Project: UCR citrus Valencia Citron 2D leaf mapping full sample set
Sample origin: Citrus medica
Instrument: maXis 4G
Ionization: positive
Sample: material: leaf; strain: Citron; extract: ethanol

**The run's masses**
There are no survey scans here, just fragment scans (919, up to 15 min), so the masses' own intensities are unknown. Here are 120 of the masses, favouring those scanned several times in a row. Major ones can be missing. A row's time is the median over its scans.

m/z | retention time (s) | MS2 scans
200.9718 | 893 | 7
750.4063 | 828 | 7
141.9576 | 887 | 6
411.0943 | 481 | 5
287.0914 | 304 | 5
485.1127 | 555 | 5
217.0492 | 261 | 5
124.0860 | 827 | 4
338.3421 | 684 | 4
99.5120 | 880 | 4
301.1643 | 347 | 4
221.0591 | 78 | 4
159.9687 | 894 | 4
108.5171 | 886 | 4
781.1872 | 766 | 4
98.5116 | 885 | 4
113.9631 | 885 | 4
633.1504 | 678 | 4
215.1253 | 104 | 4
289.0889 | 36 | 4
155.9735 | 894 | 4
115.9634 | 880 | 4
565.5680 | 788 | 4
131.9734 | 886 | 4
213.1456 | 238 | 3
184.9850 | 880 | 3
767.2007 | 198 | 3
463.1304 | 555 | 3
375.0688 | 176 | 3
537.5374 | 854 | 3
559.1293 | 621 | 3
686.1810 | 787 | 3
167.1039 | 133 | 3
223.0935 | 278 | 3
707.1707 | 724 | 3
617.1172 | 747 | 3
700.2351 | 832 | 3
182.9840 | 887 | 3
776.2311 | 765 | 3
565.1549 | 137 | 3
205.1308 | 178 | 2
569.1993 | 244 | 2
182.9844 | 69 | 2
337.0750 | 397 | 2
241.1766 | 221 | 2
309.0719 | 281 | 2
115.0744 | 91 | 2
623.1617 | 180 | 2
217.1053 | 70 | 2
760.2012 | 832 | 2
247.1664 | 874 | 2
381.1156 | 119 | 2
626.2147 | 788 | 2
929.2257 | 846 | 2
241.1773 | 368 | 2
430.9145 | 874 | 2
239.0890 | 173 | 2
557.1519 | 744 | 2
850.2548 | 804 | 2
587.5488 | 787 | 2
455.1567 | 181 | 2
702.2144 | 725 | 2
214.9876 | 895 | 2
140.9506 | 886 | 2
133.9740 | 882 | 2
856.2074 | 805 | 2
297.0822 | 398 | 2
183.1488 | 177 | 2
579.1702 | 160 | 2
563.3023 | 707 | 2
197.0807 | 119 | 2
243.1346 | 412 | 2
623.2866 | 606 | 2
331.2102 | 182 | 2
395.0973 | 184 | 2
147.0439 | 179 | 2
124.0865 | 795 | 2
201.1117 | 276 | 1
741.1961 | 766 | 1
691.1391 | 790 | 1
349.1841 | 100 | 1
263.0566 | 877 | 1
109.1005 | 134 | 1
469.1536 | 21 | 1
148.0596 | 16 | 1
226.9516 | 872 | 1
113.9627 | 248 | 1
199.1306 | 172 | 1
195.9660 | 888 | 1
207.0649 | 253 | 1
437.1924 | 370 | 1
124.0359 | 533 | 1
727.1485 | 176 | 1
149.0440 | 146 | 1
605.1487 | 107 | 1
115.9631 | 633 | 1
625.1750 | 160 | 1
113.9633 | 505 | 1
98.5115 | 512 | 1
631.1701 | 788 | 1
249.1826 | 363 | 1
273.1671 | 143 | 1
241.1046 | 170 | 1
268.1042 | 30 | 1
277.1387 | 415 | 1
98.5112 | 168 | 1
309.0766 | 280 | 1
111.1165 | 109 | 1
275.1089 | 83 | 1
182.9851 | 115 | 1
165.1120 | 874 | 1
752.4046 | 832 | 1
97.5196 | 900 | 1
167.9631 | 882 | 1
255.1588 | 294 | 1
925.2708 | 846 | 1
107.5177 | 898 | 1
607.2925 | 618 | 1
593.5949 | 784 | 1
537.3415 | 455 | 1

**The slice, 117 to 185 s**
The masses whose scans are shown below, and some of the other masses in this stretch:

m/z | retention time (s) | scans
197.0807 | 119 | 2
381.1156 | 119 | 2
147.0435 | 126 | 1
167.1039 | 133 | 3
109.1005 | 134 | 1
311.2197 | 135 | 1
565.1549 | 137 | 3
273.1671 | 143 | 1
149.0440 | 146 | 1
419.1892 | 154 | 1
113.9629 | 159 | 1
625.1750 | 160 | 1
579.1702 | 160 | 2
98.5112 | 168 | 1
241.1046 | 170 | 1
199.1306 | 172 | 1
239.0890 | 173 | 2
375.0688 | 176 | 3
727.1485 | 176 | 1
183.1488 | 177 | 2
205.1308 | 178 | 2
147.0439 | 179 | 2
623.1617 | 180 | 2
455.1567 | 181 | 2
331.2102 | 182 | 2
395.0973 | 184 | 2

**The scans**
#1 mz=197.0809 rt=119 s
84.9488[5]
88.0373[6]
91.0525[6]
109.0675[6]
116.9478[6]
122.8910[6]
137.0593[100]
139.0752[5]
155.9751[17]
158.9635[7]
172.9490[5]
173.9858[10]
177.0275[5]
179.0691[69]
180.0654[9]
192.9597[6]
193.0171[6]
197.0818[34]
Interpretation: Ion formula C10H13O4+; adduct and structure open. This scan alone may not settle the call.
Assigned peaks:
- 197.0818 C10H13O4+ (precursor)
- 179.0691 C10H11O3+ (H2O lost)
- 139.0752 C8H11O2+ (C2H2O2 lost)
- 137.0593 C8H9O2+ (C2H4O2 lost)

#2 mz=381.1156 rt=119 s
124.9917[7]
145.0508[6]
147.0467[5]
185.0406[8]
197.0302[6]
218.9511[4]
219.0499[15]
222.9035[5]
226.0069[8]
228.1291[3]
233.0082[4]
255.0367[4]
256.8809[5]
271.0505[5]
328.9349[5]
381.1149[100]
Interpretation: Best ion formula, uncertain: C16H22NaO9+. This scan alone may not settle the call.

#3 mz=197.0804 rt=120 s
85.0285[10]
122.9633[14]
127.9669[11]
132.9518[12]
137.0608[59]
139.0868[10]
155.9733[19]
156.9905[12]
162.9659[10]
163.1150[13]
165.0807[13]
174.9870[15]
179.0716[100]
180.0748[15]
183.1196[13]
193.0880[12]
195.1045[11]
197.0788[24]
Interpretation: C10H13O4+; most likely C10H12O4 as [M+H]+. No structure assigned.

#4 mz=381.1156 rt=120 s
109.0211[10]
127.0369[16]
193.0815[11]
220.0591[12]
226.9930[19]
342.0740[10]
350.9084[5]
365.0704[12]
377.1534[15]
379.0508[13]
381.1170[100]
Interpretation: Best ion formula, uncertain: C16H22NaO9+. This scan alone may not settle the call.

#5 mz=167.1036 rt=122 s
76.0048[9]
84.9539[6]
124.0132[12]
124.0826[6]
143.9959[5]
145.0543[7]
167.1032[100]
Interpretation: Best ion formula, uncertain: C8H16NaO2+. This scan alone may not settle the call.

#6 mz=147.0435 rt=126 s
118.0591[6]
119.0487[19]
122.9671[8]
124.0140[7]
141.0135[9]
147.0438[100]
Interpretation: Ion formula C9H7O2+; adduct and structure open.

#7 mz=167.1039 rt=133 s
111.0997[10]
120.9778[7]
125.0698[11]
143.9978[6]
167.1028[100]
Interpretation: Best ion formula, uncertain: C6H11N6+.

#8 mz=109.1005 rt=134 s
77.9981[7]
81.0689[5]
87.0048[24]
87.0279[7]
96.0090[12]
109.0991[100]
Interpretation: Losses from the precursor: C2H4 to 81.0689.

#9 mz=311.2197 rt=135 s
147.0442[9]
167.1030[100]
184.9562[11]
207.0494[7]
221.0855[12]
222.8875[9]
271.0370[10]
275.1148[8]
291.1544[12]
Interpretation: Best ion formula, uncertain: C16H32NaO4+. This scan alone may not settle the call.
Assigned peaks:
- 167.1030 C8H16NaO2+

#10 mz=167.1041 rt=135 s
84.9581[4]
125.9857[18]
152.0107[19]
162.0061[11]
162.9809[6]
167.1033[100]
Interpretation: Best ion formula, uncertain: C6H11N6+. This scan alone may not settle the call.

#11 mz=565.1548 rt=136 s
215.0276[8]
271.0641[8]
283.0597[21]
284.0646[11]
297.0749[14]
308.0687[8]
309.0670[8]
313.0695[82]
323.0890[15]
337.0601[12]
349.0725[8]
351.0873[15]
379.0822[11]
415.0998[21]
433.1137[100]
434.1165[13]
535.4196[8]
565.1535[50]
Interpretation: C26H29O14+; most likely C26H28O14 as [M+H]+. No structure assigned.
Assigned peaks:
- 565.1535 C26H29O14+ (precursor)
- 433.1137 C21H21O10+
- 415.0998 C21H19O9+
- 351.0873 C20H15O6+
- 337.0601 C8H17O14+
- 323.0890 C19H15O5+
- 313.0695 C17H13O6+
- 297.0749 C17H13O5+
- 283.0597 C16H11O5+
- 271.0641 C8H15O10+
Chance of each structure for C26H28O14 [M+H]+:
- 7% O=c1c(-c2ccc(O)cc2)coc2c(C3OC(COC4OCC(O)C(O)C4O)C(O)C(O)C3O)c(O)cc(O)c12 (in silico)
- 3% O=c1c(-c2ccc(O)cc2)coc2c(C3OC(CO)C(O)C(OC4OCC(O)C(O)C4O)C3O)c(O)cc(O)c12
- 3% 8-C-Glucopyranosylgenistein 6''-O-apioside, O=c1c(-c2ccc(O)cc2)coc2c(C3OC(COC4OCC(O)(CO)C4O)C(O)C(O)C3O)c(O)cc(O)c12
- 87% something else

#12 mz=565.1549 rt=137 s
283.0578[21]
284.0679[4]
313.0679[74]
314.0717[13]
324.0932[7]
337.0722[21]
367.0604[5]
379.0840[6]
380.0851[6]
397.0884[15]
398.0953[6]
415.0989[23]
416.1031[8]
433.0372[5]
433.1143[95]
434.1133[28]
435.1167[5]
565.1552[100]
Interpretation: C26H29O14+; most likely C26H28O14 as [M+H]+. No structure assigned.
Assigned peaks:
- 565.1552 C26H29O14+ (precursor)
- 433.1143 C21H21O10+
- 433.0372 C19H13O12+
- 415.0989 C21H19O9+
- 397.0884 C21H17O8+
- 379.0840 C14H19O12+
- 337.0722 C19H13O6+
- 313.0679 C17H13O6+
- 283.0578 C16H11O5+
Chance of each structure for C26H28O14 [M+H]+:
- 10% Isovitexin 2''-O-arabinoside, O=c1cc(-c2ccc(O)cc2)oc2cc(O)c(C3OC(CO)C(O)C(O)C3OC3OCC(O)C(O)C3O)c(O)c12
- 6% O=c1cc(-c2ccc(O)cc2)oc2c(C3OC(CO)C(O)C(O)C3OC3OCC(O)C(O)C3O)c(O)cc(O)c12
- 4% O=c1cc(-c2ccc(O)cc2)oc2c(C3OC(CO)C(O)C(O)C3OC3OC(CO)C(O)C3O)c(O)cc(O)c12
- 80% something else

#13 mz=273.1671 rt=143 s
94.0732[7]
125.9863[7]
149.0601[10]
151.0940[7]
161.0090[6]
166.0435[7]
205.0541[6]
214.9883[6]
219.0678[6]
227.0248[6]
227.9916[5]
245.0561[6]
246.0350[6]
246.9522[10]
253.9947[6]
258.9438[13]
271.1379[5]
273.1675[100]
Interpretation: Best ion formula, uncertain: C12H26NaO5+. Another ion of the same compound would help confirm this.

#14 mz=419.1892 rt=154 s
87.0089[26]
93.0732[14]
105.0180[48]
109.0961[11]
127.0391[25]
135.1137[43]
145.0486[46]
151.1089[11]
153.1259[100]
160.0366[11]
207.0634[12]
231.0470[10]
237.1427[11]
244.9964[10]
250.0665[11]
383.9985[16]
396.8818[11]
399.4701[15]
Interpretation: Best ion formula, uncertain: C19H31O10+. This scan alone may not settle the call.
Assigned peaks:
- 207.0634 C11H11O4+
- 153.1259 C10H17O+
- 145.0486 C6H9O4+
- 127.0391 C6H7O3+
- 105.0180 C3H5O4+

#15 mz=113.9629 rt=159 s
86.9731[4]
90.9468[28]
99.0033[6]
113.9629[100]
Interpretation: Probably not a sample metabolite as such: iron adduct ion, FeC2H4NO+. This scan alone may not settle the call.

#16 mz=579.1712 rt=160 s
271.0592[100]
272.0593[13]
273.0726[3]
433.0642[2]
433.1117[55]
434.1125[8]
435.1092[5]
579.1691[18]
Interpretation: Tentatively Isorhoifolin, CC1OC(OCC2OC(Oc3cc(O)c4c(=O)cc(-c5ccc(O)cc5)oc4c3)C(O)C(O)C2O)C(O)C(O)C1O or a related isomer (C27H30O14, [M+H]+).
Assigned peaks:
- 579.1691 C27H31O14+ (precursor)
- 433.1117 C21H21O10+
- 271.0592 C15H11O5+

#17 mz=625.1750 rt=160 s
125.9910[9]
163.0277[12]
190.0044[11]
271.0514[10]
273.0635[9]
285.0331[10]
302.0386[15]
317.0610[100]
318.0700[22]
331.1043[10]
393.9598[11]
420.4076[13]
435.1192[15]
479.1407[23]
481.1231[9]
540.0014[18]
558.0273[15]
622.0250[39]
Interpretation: Ion formula C28H33O16+; adduct and structure open.
Assigned peaks:
- 479.1407 C19H27O14+

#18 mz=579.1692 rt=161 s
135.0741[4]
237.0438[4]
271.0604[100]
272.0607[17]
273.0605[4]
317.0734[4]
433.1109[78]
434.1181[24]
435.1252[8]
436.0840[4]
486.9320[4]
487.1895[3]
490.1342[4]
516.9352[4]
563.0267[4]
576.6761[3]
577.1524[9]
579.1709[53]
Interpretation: Tentatively Isorhoifolin, CC1OC(OCC2OC(Oc3cc(O)c4c(=O)cc(-c5ccc(O)cc5)oc4c3)C(O)C(O)C2O)C(O)C(O)C1O or a related isomer (C27H30O14, [M+H]+).
Assigned peaks:
- 579.1709 C27H31O14+ (precursor)
- 435.1252 C21H23O10+
- 433.1109 C21H21O10+
- 273.0605 C11H13O8+
- 271.0604 C15H11O5+

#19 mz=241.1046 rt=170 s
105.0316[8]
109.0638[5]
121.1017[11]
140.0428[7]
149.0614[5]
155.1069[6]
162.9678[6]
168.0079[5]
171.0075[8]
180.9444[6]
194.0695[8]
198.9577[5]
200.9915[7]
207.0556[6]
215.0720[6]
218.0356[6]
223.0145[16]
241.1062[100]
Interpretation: Best ion formula, uncertain: C10H18NaO5+. Another ion of the same compound would help confirm this.

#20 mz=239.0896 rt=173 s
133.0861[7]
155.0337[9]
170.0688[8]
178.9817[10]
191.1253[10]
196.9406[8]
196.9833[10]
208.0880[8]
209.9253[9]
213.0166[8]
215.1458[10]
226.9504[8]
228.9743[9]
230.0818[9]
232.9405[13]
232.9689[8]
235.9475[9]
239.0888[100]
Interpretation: Best ion formula, uncertain: C10H16NaO5+. Another ion of the same compound would help confirm this.

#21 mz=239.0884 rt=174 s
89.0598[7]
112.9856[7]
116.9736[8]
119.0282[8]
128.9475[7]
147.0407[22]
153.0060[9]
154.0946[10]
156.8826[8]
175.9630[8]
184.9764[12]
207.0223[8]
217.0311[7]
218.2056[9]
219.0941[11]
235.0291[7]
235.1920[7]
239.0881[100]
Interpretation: Best ion formula, uncertain: C10H16NaO5+. Another ion of the same compound would help confirm this.

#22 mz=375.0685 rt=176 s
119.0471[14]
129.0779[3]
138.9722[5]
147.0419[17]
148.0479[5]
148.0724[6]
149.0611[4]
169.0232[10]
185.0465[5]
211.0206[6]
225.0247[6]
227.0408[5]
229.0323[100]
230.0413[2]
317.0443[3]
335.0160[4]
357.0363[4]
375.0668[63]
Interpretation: C16H16NaO9+; most likely C16H16O9 as [M+Na]+. No structure assigned.
Assigned peaks:
- 375.0668 C16H16NaO9+ (precursor)
- 227.0408 C6H11O9+
- 225.0247 C6H9O9+
- 211.0206 C7H8NaO6+
- 147.0419 C7H8NaO2+
- 119.0471 C6H8NaO+
Chance of each structure for C16H16O9 [M+Na]+:
- 10% COC(=O)C(CC(=O)O)C(OC(=O)C=Cc1ccc(O)cc1)C(=O)O (in silico)
- 9% COC(=O)CC(C(=O)O)C(OC(=O)C=Cc1ccc(O)cc1)C(=O)O
- 81% something else

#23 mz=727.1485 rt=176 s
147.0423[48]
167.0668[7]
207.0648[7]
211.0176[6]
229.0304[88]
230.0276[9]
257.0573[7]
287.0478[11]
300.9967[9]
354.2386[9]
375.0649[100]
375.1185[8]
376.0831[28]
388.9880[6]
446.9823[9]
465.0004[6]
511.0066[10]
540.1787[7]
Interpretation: Comes out with scan 22, and together they fit one molecule, C16H16O9, as [M+Na]+ there and [2M+Na]+ here. The ion is then C32H32NaO18+.
Assigned peaks:
- 511.0066 C21H12NaO14+
- 229.0304 C7H10NaO7+
- 207.0648 C11H11O4+
- 167.0668 C7H12NaO3+

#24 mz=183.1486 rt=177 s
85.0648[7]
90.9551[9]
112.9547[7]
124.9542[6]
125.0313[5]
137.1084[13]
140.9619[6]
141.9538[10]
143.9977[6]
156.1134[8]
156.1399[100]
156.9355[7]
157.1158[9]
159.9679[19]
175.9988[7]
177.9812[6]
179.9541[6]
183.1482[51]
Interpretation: Ion formula C10H19N2O+; adduct and structure open. This scan alone may not settle the call. Much of the strong signal is not assigned to this ion.

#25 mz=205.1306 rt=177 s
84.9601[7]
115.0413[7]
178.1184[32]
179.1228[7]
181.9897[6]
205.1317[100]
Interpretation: Ion formula C10H18N2NaO+; adduct and structure open. This scan alone may not settle the call.
Assigned peaks:
- 205.1317 C10H18N2NaO+ (precursor)
- 178.1184 C9H17NNaO+ (HCN lost)

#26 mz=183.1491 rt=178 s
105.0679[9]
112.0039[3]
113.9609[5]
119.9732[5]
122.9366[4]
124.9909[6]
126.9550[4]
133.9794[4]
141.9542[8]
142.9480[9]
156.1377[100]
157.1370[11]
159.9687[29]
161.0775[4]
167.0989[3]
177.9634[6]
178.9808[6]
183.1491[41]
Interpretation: C10H19N2O+; most likely C10H18N2O as [M+H]+. No structure assigned. This scan alone may not settle the call.
Assigned peaks:
- 183.1491 C10H19N2O+ (precursor)
- 156.1377 C9H18NO+ (HCN lost)

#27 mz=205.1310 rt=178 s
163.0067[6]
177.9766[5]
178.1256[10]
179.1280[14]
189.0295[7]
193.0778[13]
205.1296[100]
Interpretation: Comes out with scan 26, and the two masses fit one molecule, C10H18N2O, as [M+H]+ there and [M+Na]+ here. So this ion is probably C10H18N2NaO+.

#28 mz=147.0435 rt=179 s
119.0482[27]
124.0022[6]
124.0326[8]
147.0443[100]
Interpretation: Best ion formula, uncertain: C9H7O2+.
Assigned peaks:
- 147.0443 C9H7O2+ (precursor)
- 119.0482 C8H7O+ (CO lost)

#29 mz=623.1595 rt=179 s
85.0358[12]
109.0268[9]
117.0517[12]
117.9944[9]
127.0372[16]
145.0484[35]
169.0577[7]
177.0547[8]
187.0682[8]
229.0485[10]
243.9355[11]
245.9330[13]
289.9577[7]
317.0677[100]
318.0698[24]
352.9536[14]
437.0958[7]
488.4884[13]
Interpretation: Best ion formula, uncertain: C28H31O16+. This scan alone may not settle the call.

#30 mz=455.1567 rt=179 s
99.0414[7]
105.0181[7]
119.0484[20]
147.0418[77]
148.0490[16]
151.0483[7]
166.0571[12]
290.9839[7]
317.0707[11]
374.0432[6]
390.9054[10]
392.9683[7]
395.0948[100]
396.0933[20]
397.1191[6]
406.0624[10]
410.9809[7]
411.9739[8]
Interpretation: Best ion formula, uncertain: C21H27O11+. This scan alone may not settle the call. Much of the strong signal is not assigned to this ion.

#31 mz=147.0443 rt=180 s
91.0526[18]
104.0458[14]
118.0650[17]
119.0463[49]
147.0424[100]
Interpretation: Ion formula C9H7O2+; adduct and structure open. This scan alone may not settle the call.

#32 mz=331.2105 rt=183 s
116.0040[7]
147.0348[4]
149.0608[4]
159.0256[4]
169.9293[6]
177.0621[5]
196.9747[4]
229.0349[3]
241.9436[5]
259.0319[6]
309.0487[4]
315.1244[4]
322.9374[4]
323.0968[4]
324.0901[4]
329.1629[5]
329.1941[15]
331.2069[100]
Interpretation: Best ion formula, uncertain: C15H32NaO6+. Another ion of the same compound would help confirm this.

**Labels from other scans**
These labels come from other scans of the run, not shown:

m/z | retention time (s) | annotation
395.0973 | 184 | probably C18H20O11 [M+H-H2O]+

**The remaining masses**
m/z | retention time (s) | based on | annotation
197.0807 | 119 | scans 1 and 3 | probably C10H12O4 [M+H]+
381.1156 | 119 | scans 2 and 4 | tentatively C16H22NaO9+
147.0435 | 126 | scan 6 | probably C9H7O2+
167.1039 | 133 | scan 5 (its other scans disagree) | tentatively C8H16NaO2+
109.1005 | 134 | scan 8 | no label
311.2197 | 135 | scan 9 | tentatively C16H32NaO4+
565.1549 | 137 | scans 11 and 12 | probably C26H28O14 [M+H]+
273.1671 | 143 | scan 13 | tentatively C12H26NaO5+
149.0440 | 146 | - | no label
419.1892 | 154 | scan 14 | tentatively C19H31O10+
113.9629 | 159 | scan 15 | probably an iron adduct ion
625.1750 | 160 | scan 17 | C28H33O16+
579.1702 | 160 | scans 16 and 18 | tentatively Isorhoifolin or an isomer, C27H30O14 [M+H]+
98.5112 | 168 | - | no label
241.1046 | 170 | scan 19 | tentatively C10H18NaO5+
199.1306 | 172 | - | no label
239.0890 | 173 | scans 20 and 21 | tentatively C10H16NaO5+
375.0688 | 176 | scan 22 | probably C16H16O9 [M+Na]+
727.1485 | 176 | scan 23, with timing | probably [2M+Na]+ of the molecule that gives 375.0688 (C16H16O9)
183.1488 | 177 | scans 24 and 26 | probably C10H18N2O [M+H]+
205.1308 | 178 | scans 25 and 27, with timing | probably [M+Na]+ of the molecule that gives 183.1488 (C10H18N2O)
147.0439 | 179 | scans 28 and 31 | tentatively C9H7O2+
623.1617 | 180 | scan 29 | tentatively C28H31O16+
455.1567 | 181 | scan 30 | tentatively C21H27O11+ (the spectrum may be mixed)
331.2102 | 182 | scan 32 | tentatively C15H32NaO6+

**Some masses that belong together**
- At 176 s, 2 masses probably come from one molecule, C16H16O9: 375.0688 [M+Na]+ and 727.1485 [2M+Na]+.
- At 177 s, 2 masses probably come from one molecule, C10H18N2O: 183.1488 [M+H]+ and 205.1308 [M+Na]+.